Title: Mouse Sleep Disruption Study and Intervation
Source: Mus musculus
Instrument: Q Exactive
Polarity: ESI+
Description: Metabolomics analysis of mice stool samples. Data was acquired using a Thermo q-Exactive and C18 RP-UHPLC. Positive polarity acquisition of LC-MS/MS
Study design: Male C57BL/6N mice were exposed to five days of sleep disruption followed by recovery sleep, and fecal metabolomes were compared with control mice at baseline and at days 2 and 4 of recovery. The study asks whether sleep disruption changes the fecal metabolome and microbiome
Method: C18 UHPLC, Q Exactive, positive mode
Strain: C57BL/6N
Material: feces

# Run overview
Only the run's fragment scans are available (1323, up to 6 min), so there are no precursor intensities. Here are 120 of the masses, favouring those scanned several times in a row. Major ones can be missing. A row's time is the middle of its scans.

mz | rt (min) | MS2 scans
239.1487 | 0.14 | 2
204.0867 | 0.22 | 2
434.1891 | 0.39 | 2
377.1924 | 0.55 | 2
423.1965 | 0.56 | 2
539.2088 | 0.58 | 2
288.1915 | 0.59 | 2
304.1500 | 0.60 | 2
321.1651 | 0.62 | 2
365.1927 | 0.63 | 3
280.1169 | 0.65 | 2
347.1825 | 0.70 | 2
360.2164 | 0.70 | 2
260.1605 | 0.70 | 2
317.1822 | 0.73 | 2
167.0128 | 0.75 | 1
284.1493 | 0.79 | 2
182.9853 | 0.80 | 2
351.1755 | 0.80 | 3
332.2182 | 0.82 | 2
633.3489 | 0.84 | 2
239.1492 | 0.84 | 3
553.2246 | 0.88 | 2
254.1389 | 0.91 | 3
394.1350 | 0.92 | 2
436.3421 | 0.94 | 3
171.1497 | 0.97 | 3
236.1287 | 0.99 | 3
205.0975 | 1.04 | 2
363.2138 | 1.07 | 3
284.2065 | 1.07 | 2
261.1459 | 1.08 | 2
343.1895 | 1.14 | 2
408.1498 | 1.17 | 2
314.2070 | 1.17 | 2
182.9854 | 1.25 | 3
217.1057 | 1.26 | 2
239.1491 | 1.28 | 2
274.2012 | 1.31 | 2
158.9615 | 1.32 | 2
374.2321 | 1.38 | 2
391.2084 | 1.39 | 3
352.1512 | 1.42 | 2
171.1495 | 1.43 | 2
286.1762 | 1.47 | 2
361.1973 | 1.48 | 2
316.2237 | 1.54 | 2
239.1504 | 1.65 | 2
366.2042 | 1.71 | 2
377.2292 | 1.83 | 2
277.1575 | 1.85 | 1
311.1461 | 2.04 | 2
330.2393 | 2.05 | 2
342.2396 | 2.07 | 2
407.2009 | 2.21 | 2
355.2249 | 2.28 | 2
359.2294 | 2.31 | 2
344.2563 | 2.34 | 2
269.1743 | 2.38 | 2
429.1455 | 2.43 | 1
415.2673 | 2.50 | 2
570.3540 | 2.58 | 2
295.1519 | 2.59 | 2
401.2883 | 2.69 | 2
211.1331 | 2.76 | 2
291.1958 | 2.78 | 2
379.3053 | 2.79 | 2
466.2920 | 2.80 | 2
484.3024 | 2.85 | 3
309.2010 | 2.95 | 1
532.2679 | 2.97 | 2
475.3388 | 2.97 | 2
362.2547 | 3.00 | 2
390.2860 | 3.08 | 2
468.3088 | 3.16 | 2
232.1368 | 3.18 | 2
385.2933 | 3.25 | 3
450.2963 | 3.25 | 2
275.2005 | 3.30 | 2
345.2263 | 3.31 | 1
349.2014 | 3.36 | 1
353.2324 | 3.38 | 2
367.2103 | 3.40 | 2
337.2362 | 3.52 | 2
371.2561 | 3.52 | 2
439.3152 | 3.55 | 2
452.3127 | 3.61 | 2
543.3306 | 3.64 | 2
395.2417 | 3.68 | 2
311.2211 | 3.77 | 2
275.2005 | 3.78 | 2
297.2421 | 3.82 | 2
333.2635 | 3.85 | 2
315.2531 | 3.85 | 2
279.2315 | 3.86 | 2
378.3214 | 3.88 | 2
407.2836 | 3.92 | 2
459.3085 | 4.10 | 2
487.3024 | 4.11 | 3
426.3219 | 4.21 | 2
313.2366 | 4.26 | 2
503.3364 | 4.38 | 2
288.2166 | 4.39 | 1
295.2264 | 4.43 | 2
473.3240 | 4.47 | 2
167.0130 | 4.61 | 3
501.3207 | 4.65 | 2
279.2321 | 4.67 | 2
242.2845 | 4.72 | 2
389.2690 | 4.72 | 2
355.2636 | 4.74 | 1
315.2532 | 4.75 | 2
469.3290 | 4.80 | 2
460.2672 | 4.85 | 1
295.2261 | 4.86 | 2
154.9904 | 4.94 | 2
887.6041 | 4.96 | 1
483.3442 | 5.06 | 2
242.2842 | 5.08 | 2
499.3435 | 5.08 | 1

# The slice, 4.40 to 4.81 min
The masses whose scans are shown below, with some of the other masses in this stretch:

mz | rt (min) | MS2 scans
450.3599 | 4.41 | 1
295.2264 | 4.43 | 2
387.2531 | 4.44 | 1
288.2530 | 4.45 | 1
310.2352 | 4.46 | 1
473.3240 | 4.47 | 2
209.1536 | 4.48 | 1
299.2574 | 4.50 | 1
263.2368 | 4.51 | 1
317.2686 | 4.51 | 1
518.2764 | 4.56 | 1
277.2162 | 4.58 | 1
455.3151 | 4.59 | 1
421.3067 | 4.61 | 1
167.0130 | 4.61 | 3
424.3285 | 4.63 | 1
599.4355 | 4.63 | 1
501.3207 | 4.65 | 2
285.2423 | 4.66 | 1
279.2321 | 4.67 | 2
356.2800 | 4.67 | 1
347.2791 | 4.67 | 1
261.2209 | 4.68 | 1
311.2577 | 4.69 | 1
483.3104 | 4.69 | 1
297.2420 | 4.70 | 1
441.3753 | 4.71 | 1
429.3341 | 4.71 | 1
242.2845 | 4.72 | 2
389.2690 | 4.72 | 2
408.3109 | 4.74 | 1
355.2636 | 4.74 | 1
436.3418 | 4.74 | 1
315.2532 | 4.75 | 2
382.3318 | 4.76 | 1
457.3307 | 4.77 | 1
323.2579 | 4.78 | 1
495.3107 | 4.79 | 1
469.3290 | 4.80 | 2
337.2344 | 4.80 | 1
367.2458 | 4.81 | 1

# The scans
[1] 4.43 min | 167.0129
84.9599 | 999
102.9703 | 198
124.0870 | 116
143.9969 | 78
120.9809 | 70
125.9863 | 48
Likely calcium adduct ion: CaC5H7N2O2+.

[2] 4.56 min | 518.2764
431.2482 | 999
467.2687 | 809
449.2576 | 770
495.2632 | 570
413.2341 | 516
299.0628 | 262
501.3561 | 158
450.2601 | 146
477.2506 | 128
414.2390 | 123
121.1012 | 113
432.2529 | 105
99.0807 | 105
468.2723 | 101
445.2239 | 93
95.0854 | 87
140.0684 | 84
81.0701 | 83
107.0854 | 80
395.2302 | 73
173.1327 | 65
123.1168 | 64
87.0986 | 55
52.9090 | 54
Low-mass fragments fit 173.1327 C13H17+, 123.1168 C9H15+, 121.1012 C9H13+, 107.0854 C8H11+, 99.0807 C6H11O+, 95.0854 C7H11+, 81.0701 C6H9+. No formula scored well. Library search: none.

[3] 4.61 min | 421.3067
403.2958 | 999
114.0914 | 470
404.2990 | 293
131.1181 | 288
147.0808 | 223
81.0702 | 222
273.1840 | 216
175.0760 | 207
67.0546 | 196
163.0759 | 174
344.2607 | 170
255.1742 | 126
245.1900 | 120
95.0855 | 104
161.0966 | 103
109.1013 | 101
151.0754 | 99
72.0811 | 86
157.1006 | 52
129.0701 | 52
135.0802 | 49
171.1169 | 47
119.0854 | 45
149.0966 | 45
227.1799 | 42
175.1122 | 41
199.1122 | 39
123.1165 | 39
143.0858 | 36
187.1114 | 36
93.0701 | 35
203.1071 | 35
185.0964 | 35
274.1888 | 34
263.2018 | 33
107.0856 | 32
Ion formula probably C24H41N2O4+.
Assigned peaks:
  m/z 67.0546 C5H7+
  m/z 72.0811 C4H10N+
  m/z 81.0702 C6H9+
  m/z 95.0855 C7H11+
  m/z 109.1013 C8H13+
  m/z 114.0914 C6H12NO+
  m/z 119.0854 C9H11+
  m/z 129.0701 C10H9+
  m/z 131.1181 C6H15N2O+
  m/z 135.0802 C9H11O+
  m/z 147.0808 C10H11O+
  m/z 149.0966 C10H13O+
  m/z 151.0754 C9H11O2+
  m/z 157.1006 C12H13+
  m/z 161.0966 C11H13O+
  m/z 163.0759 C10H11O2+
  m/z 171.1169 C13H15+
  m/z 175.0760 C11H11O2+
  m/z 175.1122 C12H15O+
  m/z 227.1799 C17H23+ loss of C7H18N2O4
  m/z 245.1900 C17H25O+ loss of C7H16N2O3
  m/z 273.1840 C18H25O2+ loss of C6H16N2O2
  m/z 403.2958 C24H39N2O3+ loss of H2O

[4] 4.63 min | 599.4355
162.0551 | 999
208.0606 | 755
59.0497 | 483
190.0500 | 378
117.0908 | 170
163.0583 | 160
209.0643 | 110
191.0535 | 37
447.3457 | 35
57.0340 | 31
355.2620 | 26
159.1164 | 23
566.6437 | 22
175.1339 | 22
Ion formula probably C30H63O11+. Much of the strong signal is not assigned to this ion.

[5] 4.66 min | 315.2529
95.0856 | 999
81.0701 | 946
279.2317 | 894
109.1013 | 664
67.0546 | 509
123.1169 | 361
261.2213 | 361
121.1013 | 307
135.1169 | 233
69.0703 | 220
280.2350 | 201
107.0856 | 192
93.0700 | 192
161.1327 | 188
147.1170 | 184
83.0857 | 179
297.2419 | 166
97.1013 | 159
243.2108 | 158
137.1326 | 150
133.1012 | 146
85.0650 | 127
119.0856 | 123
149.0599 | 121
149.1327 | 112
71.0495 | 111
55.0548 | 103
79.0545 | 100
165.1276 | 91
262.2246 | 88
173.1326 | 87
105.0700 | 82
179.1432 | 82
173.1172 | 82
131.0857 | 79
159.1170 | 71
Ion C18H35O4+, likely [M+H]+ of C18H34O4; structure open.
Assigned peaks:
  m/z 55.0548 C4H7+
  m/z 67.0546 C5H7+
  m/z 69.0703 C5H9+
  m/z 71.0495 C4H7O+
  m/z 79.0545 C6H7+
  m/z 81.0701 C6H9+
  m/z 83.0857 C6H11+
  m/z 85.0650 C5H9O+
  m/z 93.0700 C7H9+
  m/z 95.0856 C7H11+
  m/z 97.1013 C7H13+
  m/z 105.0700 C8H9+
  m/z 107.0856 C8H11+
  m/z 109.1013 C8H13+
  m/z 119.0856 C9H11+
  m/z 121.1013 C9H13+
  m/z 123.1169 C9H15+ loss of C9H20O4
  m/z 131.0857 C10H11+
  m/z 133.1012 C10H13+
  m/z 135.1169 C10H15+
  m/z 137.1326 C10H17+ loss of C8H18O4
  m/z 147.1170 C11H15+
  m/z 149.1327 C11H17+
  m/z 159.1170 C12H15+
  m/z 161.1327 C12H17+
  m/z 165.1276 C11H17O+
  m/z 173.1172 C9H17O3+ loss of C9H18O
  m/z 173.1326 C13H17+
  m/z 243.2108 C18H27+
  m/z 261.2213 C18H29O+ loss of 3 H2O
  m/z 279.2317 C18H31O2+ loss of 2 H2O
  m/z 297.2419 C18H33O3+ loss of H2O
Chance of each structure for C18H34O4 [M+H]+:
  18-hydroxy-(9,10)-epoxy-octadecanoate, O=C(O)CCCCCCCC1OC1CCCCCCCCO 10%
  not listed 90%

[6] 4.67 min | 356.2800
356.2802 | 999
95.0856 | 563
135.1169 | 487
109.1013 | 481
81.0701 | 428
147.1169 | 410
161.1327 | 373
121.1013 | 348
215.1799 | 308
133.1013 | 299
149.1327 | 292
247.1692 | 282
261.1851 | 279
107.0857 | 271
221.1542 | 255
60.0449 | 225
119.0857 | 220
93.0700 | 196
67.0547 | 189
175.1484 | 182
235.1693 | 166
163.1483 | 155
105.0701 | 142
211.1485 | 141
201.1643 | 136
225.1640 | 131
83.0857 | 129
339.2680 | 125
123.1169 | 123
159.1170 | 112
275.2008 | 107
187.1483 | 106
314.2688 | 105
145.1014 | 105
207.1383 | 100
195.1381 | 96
Level 4: C20H38NO4+.
Assigned peaks:
  m/z 67.0547 C5H7+
  m/z 81.0701 C6H9+
  m/z 83.0857 C6H11+
  m/z 93.0700 C7H9+
  m/z 95.0856 C7H11+
  m/z 105.0701 C8H9+
  m/z 107.0857 C8H11+
  m/z 109.1013 C8H13+
  m/z 119.0857 C9H11+
  m/z 121.1013 C9H13+
  m/z 123.1169 C9H15+
  m/z 133.1013 C10H13+
  m/z 135.1169 C10H15+
  m/z 145.1014 C11H13+
  m/z 147.1169 C11H15+
  m/z 149.1327 C11H17+
  m/z 159.1170 C12H15+
  m/z 161.1327 C12H17+
  m/z 163.1483 C12H19+ loss of C8H19NO4
  m/z 175.1484 C13H19+
  m/z 187.1483 C14H19+
  m/z 195.1381 C12H19O2+ loss of C8H19NO2
  m/z 225.1640 C17H21+
  m/z 261.1851 C17H25O2+
  m/z 275.2008 C18H27O2+
  m/z 314.2688 C18H36NO3+ loss of C2H2O
  m/z 356.2802 C20H38NO4+ (precursor)

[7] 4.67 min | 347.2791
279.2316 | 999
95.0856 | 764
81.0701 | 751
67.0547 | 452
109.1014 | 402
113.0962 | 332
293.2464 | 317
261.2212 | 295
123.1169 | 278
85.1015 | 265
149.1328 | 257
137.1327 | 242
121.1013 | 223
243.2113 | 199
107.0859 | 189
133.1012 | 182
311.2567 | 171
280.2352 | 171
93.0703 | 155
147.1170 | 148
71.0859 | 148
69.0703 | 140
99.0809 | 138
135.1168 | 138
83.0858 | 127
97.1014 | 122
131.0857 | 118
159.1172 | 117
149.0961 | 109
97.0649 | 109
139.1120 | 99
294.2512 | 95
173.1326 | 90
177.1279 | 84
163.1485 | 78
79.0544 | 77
Ion C19H39O5+, likely [M+H]+ of C19H38O5; structure open.
Assigned peaks:
  m/z 67.0547 C5H7+
  m/z 69.0703 C5H9+
  m/z 71.0859 C5H11+
  m/z 79.0544 C6H7+
  m/z 81.0701 C6H9+
  m/z 83.0858 C6H11+
  m/z 85.1015 C6H13+
  m/z 93.0703 C7H9+
  m/z 95.0856 C7H11+
  m/z 97.0649 C6H9O+
  m/z 97.1014 C7H13+
  m/z 99.0809 C6H11O+
  m/z 107.0859 C8H11+
  m/z 109.1014 C8H13+
  m/z 113.0962 C7H13O+
  m/z 121.1013 C9H13+
  m/z 123.1169 C9H15+
  m/z 131.0857 C10H11+
  m/z 133.1012 C10H13+
  m/z 135.1168 C10H15+
  m/z 137.1327 C10H17+
  m/z 139.1120 C9H15O+
  m/z 147.1170 C11H15+
  m/z 149.0961 C10H13O+
  m/z 149.1328 C11H17+
  m/z 159.1172 C12H15+
  m/z 163.1485 C12H19+
  m/z 173.1326 C13H17+
  m/z 177.1279 C12H17O+
  m/z 243.2113 C18H27+
  m/z 261.2212 C18H29O+
  m/z 279.2316 C18H31O2+
  m/z 293.2464 C19H33O2+ loss of 3 H2O
  m/z 311.2567 C19H35O3+ loss of 2 H2O

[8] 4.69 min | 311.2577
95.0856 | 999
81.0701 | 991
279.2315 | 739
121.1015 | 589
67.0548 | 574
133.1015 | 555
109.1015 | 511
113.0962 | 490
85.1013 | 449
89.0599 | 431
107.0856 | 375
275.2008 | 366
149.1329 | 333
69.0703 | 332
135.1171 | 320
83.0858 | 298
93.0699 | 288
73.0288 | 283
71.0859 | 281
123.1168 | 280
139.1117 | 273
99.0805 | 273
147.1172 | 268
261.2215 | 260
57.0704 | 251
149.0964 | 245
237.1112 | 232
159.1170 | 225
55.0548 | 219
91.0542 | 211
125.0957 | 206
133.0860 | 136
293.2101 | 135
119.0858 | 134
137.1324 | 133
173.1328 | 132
Elutes with scan 7, and together they fit one molecule, C19H38O5, as [M+H]+ there and [M+H-2H2O]+ here. So this ion is probably C19H35O3+.
Assigned peaks:
  m/z 55.0548 C4H7+
  m/z 57.0704 C4H9+
  m/z 67.0548 C5H7+
  m/z 69.0703 C5H9+
  m/z 71.0859 C5H11+
  m/z 81.0701 C6H9+
  m/z 83.0858 C6H11+
  m/z 85.1013 C6H13+
  m/z 93.0699 C7H9+
  m/z 95.0856 C7H11+
  m/z 99.0805 C6H11O+
  m/z 107.0856 C8H11+
  m/z 109.1015 C8H13+
  m/z 119.0858 C9H11+
  m/z 121.1015 C9H13+ loss of C10H22O3
  m/z 123.1168 C9H15+ loss of C10H20O3
  m/z 125.0957 C8H13O+ loss of C11H22O2
  m/z 133.1015 C10H13+
  m/z 135.1171 C10H15+ loss of C9H20O3
  m/z 137.1324 C10H17+ loss of C9H18O3
  m/z 139.1117 C9H15O+ loss of C10H20O2
  m/z 147.1172 C11H15+
  m/z 149.0964 C10H13O+
  m/z 149.1329 C11H17+ loss of C8H18O3
  m/z 159.1170 C12H15+
  m/z 261.2215 C18H29O+
  m/z 279.2315 C18H31O2+ loss of CH4O

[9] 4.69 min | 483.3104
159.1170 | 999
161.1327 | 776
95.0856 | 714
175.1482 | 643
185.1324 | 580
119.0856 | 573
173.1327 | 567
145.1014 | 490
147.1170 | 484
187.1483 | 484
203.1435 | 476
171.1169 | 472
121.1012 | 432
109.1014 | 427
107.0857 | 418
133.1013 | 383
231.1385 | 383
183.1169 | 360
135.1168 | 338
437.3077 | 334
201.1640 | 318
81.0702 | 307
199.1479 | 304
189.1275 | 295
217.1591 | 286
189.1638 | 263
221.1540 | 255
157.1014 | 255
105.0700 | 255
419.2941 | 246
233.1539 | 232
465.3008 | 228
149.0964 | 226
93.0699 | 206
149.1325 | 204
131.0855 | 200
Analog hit: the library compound | C#CCOC(=O)C1(C)CCC2(C)CCC3(C)C(=C2C1)CC(=O)C1C2(C)CCC(OC(C)=O)C(C)(C)C2CCC13C | [M+H]+ | delta -68.0626 | -C5H8. So [M+H]+ of C30H42O5. The formula is firmer than the structure.
Assigned peaks:
  m/z 81.0702 C6H9+
  m/z 93.0699 C7H9+
  m/z 95.0856 C7H11+
  m/z 105.0700 C8H9+
  m/z 107.0857 C8H11+
  m/z 109.1014 C8H13+
  m/z 119.0856 C9H11+
  m/z 121.1012 C9H13+
  m/z 131.0855 C10H11+
  m/z 133.1013 C10H13+
  m/z 135.1168 C10H15+
  m/z 145.1014 C11H13+
  m/z 147.1170 C11H15+
  m/z 149.0964 C10H13O+
  m/z 149.1325 C11H17+
  m/z 157.1014 C12H13+
  m/z 159.1170 C12H15+
  m/z 161.1327 C12H17+
  m/z 171.1169 C13H15+
  m/z 173.1327 C13H17+
  m/z 175.1482 C13H19+
  m/z 185.1324 C14H17+
  m/z 187.1483 C14H19+
  m/z 189.1638 C14H21+
  m/z 199.1479 C15H19+
  m/z 201.1640 C15H21+
  m/z 203.1435 C14H19O+
  m/z 217.1591 C15H21O+

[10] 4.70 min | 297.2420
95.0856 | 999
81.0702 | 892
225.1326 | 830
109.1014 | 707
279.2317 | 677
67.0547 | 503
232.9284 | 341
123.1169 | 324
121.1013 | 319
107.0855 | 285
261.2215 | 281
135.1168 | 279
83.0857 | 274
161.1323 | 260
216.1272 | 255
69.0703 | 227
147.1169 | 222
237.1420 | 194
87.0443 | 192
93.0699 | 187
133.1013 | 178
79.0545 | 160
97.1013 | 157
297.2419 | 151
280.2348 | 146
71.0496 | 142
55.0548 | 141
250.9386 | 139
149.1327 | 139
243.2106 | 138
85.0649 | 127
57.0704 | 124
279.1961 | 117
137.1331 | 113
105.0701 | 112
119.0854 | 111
Elutes with scan 5, and the two masses fit one molecule, C18H34O4, as [M+H]+ there and [M+H-H2O]+ here. The ion is then C18H33O3+.
Assigned peaks:
  m/z 55.0548 C4H7+
  m/z 57.0704 C4H9+
  m/z 67.0547 C5H7+
  m/z 69.0703 C5H9+
  m/z 71.0496 C4H7O+
  m/z 79.0545 C6H7+
  m/z 81.0702 C6H9+
  m/z 83.0857 C6H11+
  m/z 85.0649 C5H9O+
  m/z 87.0443 C4H7O2+
  m/z 93.0699 C7H9+
  m/z 95.0856 C7H11+
  m/z 97.1013 C7H13+
  m/z 105.0701 C8H9+
  m/z 107.0855 C8H11+ loss of C10H22O3
  m/z 109.1014 C8H13+ loss of C10H20O3
  m/z 119.0854 C9H11+
  m/z 121.1013 C9H13+ loss of C9H20O3
  m/z 123.1169 C9H15+ loss of C9H18O3
  m/z 133.1013 C10H13+
  m/z 135.1168 C10H15+ loss of C8H18O3
  m/z 137.1331 C10H17+ loss of C8H16O3
  m/z 147.1169 C11H15+
  m/z 149.1327 C11H17+ loss of C7H16O3
  m/z 161.1323 C12H17+
  m/z 243.2106 C18H27+ loss of 3 H2O
  m/z 261.2215 C18H29O+ loss of 2 H2O
  m/z 279.2317 C18H31O2+ loss of H2O
  m/z 297.2419 C18H33O3+ (precursor)

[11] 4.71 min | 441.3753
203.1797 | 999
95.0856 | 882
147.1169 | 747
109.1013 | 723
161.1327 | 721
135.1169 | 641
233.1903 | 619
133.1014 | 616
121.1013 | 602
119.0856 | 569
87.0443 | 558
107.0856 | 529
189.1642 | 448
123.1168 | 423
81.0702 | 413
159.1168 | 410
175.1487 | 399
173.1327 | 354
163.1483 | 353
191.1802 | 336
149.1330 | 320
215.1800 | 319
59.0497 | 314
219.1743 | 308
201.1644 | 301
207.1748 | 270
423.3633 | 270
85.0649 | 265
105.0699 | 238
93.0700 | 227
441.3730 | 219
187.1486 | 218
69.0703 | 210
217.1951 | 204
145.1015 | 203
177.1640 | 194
Composition C30H49O2+; not identified further. Likely class: Prenol lipids.
Assigned peaks:
  m/z 59.0497 C3H7O+
  m/z 69.0703 C5H9+
  m/z 81.0702 C6H9+
  m/z 85.0649 C5H9O+
  m/z 87.0443 C4H7O2+
  m/z 93.0700 C7H9+
  m/z 95.0856 C7H11+
  m/z 105.0699 C8H9+
  m/z 107.0856 C8H11+
  m/z 109.1013 C8H13+
  m/z 119.0856 C9H11+
  m/z 121.1013 C9H13+
  m/z 123.1168 C9H15+
  m/z 133.1014 C10H13+
  m/z 135.1169 C10H15+
  m/z 145.1015 C11H13+
  m/z 147.1169 C11H15+
  m/z 149.1330 C11H17+
  m/z 159.1168 C12H15+
  m/z 161.1327 C12H17+
  m/z 163.1483 C12H19+
  m/z 173.1327 C13H17+
  m/z 175.1487 C13H19+
  m/z 177.1640 C13H21+
  m/z 187.1486 C14H19+
  m/z 189.1642 C14H21+
  m/z 191.1802 C14H23+
  m/z 201.1644 C15H21+
  m/z 203.1797 C15H23+
  m/z 207.1748 C14H23O+
  m/z 215.1800 C16H23+
  m/z 217.1951 C16H25+
  m/z 219.1743 C15H23O+
  m/z 233.1903 C16H25O+
  m/z 423.3633 C30H47O+ loss of H2O
  m/z 441.3730 C30H49O2+ (precursor)

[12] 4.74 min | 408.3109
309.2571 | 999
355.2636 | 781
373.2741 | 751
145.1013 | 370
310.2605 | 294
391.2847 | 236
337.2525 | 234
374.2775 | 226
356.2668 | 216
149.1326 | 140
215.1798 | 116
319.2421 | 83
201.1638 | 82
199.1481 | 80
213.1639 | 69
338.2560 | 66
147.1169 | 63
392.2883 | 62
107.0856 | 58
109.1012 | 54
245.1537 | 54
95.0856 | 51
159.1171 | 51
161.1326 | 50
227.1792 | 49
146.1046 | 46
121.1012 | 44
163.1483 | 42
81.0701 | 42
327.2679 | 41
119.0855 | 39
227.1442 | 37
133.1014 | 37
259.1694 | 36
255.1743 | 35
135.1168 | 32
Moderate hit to 12-Ketolithocholic acid, CC(CCC(=O)O)C1CCC2C3CCC4CC(O)CCC4(C)C3CC(=O)C12C; C24H38O4 as [M+NH4]+. The formula is firmer than the structure.
Assigned peaks:
  m/z 81.0701 C6H9+
  m/z 95.0856 C7H11+
  m/z 107.0856 C8H11+
  m/z 109.1012 C8H13+
  m/z 119.0855 C9H11+
  m/z 121.1012 C9H13+
  m/z 133.1014 C10H13+
  m/z 135.1168 C10H15+
  m/z 145.1013 C11H13+
  m/z 147.1169 C11H15+
  m/z 149.1326 C11H17+
  m/z 159.1171 C12H15+
  m/z 161.1326 C12H17+
  m/z 163.1483 C12H19+
  m/z 199.1481 C15H19+
  m/z 201.1638 C15H21+
  m/z 213.1639 C16H21+
  m/z 215.1798 C16H23+ loss of C8H19NO4
  m/z 309.2571 C23H33+
  m/z 337.2525 C24H33O+
  m/z 355.2636 C24H35O2+ loss of 2 H2O + NH3
  m/z 373.2741 C24H37O3+ loss of H2O + NH3
  m/z 391.2847 C24H39O4+ loss of NH3

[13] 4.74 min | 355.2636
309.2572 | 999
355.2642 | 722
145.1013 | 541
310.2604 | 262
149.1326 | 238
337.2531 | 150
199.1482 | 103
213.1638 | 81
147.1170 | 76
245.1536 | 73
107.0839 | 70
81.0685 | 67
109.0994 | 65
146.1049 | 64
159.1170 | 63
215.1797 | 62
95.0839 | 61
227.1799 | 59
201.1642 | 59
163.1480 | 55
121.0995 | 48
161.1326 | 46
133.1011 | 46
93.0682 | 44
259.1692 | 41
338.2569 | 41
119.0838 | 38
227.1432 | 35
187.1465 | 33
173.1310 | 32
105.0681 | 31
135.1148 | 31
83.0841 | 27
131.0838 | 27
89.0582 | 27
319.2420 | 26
Elutes with scan 12, and the two masses fit one molecule, C24H38O4, as [M+NH4]+ there and [M+H-2H2O]+ here. So this ion is probably C24H35O2+.
Assigned peaks:
  m/z 133.1011 C10H13+
  m/z 145.1013 C11H13+
  m/z 147.1170 C11H15+
  m/z 149.1326 C11H17+
  m/z 159.1170 C12H15+ loss of C12H20O2
  m/z 161.1326 C12H17+ loss of C12H18O2
  m/z 163.1480 C12H19+ loss of C12H16O2
  m/z 199.1482 C15H19+ loss of C9H16O2
  m/z 201.1642 C15H21+ loss of C9H14O2
  m/z 213.1638 C16H21+ loss of C8H14O2
  m/z 215.1797 C16H23+ loss of C8H12O2
  m/z 227.1799 C17H23+ loss of C7H12O2
  m/z 245.1536 C16H21O2+ loss of C8H14
  m/z 259.1692 C17H23O2+ loss of C7H12
  m/z 309.2572 C23H33+ loss of CH2O2
  m/z 337.2531 C24H33O+ loss of H2O
  m/z 355.2642 C24H35O2+ (precursor)

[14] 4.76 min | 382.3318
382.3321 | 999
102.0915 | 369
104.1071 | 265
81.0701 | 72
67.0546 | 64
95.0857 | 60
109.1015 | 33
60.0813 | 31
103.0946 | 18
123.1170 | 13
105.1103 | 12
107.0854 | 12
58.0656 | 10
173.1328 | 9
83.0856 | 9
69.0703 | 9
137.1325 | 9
Composition C23H44NO3+; not identified further.
Assigned peaks:
  m/z 60.0813 C3H10N+
  m/z 67.0546 C5H7+
  m/z 81.0701 C6H9+
  m/z 95.0857 C7H11+
  m/z 102.0915 C5H12NO+
  m/z 104.1071 C5H14NO+
  m/z 109.1015 C8H13+
  m/z 382.3321 C23H44NO3+ (precursor)

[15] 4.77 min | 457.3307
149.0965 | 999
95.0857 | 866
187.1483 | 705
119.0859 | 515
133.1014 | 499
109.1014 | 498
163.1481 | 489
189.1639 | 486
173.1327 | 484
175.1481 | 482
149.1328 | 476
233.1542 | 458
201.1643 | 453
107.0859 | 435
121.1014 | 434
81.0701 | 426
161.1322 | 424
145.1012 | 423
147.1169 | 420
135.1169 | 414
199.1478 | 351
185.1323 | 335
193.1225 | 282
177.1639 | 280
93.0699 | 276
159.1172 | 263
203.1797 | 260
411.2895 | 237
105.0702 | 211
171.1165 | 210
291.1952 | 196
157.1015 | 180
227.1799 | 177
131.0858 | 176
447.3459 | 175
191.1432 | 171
Composition C29H45O4+; not identified further.
Assigned peaks:
  m/z 81.0701 C6H9+
  m/z 93.0699 C7H9+
  m/z 95.0857 C7H11+
  m/z 105.0702 C8H9+
  m/z 107.0859 C8H11+
  m/z 109.1014 C8H13+
  m/z 119.0859 C9H11+
  m/z 121.1014 C9H13+
  m/z 131.0858 C10H11+
  m/z 133.1014 C10H13+
  m/z 135.1169 C10H15+
  m/z 145.1012 C11H13+
  m/z 147.1169 C11H15+
  m/z 149.0965 C10H13O+
  m/z 149.1328 C11H17+
  m/z 157.1015 C12H13+
  m/z 159.1172 C12H15+
  m/z 161.1322 C12H17+
  m/z 163.1481 C12H19+
  m/z 171.1165 C13H15+
  m/z 173.1327 C13H17+
  m/z 175.1481 C13H19+
  m/z 177.1639 C13H21+
  m/z 185.1323 C14H17+
  m/z 187.1483 C14H19+
  m/z 189.1639 C14H21+
  m/z 191.1432 C13H19O+
  m/z 193.1225 C12H17O2+
  m/z 199.1478 C15H19+
  m/z 201.1643 C15H21+
  m/z 203.1797 C15H23+
  m/z 227.1799 C17H23+
  m/z 233.1542 C15H21O2+
  m/z 291.1952 C18H27O3+ loss of C11H18O
  m/z 411.2895 C27H39O3+ loss of C2H6O
Chance of each structure for C29H44O4 [M+H]+:
  30-Norhederagenin, C=C1CCC2(C(=O)O)CCC3(C)C(=CCC4C5(C)CCC(O)C(C)(CO)C5CCC43C)C2C1 13%
  CC1=C2C3=CCC4C5(C)CC(O)C(O)C(C)C5CCC4(C)C3(C)CCC2(C(=O)O)CCC1C 5%
  not listed 82%

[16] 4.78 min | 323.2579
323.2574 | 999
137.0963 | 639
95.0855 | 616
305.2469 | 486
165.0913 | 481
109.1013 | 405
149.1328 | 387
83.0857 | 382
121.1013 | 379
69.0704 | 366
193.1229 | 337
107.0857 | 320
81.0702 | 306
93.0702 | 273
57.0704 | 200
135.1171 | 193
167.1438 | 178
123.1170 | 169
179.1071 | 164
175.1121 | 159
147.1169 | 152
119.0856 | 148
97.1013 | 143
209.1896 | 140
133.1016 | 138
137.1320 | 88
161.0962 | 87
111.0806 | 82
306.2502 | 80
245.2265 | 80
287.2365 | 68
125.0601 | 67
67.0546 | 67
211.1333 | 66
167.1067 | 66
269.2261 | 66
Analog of FA 20:3; mass difference +15.9949, +O. Likely C20H34O3, observed as [M+H]+. Treat the relationship as a lead only.
Assigned peaks:
  m/z 57.0704 C4H9+
  m/z 67.0546 C5H7+
  m/z 69.0704 C5H9+
  m/z 81.0702 C6H9+
  m/z 83.0857 C6H11+
  m/z 93.0702 C7H9+
  m/z 95.0855 C7H11+
  m/z 97.1013 C7H13+
  m/z 107.0857 C8H11+
  m/z 109.1013 C8H13+
  m/z 111.0806 C7H11O+
  m/z 119.0856 C9H11+
  m/z 121.1013 C9H13+
  m/z 123.1170 C9H15+
  m/z 133.1016 C10H13+ loss of C10H22O3
  m/z 135.1171 C10H15+ loss of C10H20O3
  m/z 137.0963 C9H13O+ loss of C11H22O2
  m/z 137.1320 C10H17+ loss of C10H18O3
  m/z 147.1169 C11H15+ loss of C9H20O3
  m/z 149.1328 C11H17+ loss of C9H18O3
  m/z 161.0962 C11H13O+
  m/z 165.0913 C10H13O2+ loss of C10H22O
  m/z 167.1067 C10H15O2+ loss of C10H20O
  m/z 167.1438 C11H19O+ loss of C9H16O2
  m/z 175.1121 C12H15O+
  m/z 179.1071 C11H15O2+ loss of C9H20O
  m/z 193.1229 C12H17O2+ loss of C8H18O
  m/z 211.1333 C12H19O3+ loss of C8H16
  m/z 287.2365 C20H31O+ loss of 2 H2O
  m/z 305.2469 C20H33O2+ loss of H2O
  m/z 323.2574 C20H35O3+ (precursor)

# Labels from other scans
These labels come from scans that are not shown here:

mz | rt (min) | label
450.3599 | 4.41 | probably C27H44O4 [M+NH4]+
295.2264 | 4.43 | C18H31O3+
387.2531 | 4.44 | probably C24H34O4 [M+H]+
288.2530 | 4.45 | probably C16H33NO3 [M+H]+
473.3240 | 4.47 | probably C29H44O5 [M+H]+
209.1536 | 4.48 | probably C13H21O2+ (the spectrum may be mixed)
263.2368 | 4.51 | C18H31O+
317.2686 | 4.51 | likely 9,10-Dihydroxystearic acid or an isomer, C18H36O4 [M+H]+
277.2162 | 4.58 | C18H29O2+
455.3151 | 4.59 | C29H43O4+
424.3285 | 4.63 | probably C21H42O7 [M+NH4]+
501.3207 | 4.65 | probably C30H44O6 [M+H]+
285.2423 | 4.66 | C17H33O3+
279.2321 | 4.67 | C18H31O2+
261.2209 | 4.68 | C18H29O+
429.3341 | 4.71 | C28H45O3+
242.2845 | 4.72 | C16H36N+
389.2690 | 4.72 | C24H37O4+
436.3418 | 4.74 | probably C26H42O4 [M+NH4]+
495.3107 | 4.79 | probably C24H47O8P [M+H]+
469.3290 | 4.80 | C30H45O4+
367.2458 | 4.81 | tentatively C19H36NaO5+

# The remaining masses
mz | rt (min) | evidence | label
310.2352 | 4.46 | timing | probably [M+Na]+ of the molecule that gives 288.2530 (C16H33NO3)
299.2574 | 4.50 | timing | probably [M+H-H2O]+ of the molecule that gives 317.2686 (likely 9,10-Dihydroxystearic acid or an isomer)
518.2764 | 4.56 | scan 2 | unknown
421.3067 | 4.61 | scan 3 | tentatively C24H41N2O4+
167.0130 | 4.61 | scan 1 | probably a calcium adduct ion
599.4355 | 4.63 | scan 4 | tentatively C30H63O11+ (the spectrum may be mixed)
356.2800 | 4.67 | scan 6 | C20H38NO4+
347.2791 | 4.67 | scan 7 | probably C19H38O5 [M+H]+
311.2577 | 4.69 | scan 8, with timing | probably [M+H-2H2O]+ of the molecule that gives 347.2791 (C19H38O5)
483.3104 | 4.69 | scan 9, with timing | probably [M+H-H2O]+ of the molecule that gives 501.3207 (C30H44O6)
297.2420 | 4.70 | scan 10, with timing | probably [M+H-H2O]+ of the molecule that gives 315.2532 (C18H34O4)
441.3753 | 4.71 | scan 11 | C30H49O2+
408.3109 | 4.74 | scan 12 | tentatively 12-Ketolithocholic acid or an isomer, C24H38O4 [M+NH4]+
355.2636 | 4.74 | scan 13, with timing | probably [M+H-2H2O]+ of the molecule that gives 408.3109 (tentatively 12-Ketolithocholic acid or an isomer)
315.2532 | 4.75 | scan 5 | probably C18H34O4 [M+H]+
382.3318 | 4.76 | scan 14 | C23H44NO3+
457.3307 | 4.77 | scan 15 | C29H45O4+
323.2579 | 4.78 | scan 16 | probably C20H34O3 [M+H]+
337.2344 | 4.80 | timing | probably [M+Na]+ of the molecule that gives 315.2532 (C18H34O4)

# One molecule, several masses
- At 4.45 min, 2 masses probably come from one molecule, C16H33NO3: 288.2530 [M+H]+ and 310.2352 [M+Na]+.
- At 4.51 min, 2 masses probably come from one molecule, likely 9,10-Dihydroxystearic acid or an isomer (C18H36O4): 317.2686 [M+H]+ and 299.2574 [M+H-H2O]+.
- At 4.65 min, 2 masses probably come from one molecule, C30H44O6: 501.3207 [M+H]+ and 483.3104 [M+H-H2O]+.
- At 4.67 min, 2 masses probably come from one molecule, C19H38O5: 347.2791 [M+H]+ and 311.2577 [M+H-2H2O]+.
- At 4.74 min, 2 masses probably come from one molecule, tentatively 12-Ketolithocholic acid or an isomer (C24H38O4): 408.3109 [M+NH4]+ and 355.2636 [M+H-2H2O]+.
- At 4.75 min, 3 masses probably come from one molecule, C18H34O4: 315.2532 [M+H]+, 337.2344 [M+Na]+ and 297.2420 [M+H-H2O]+.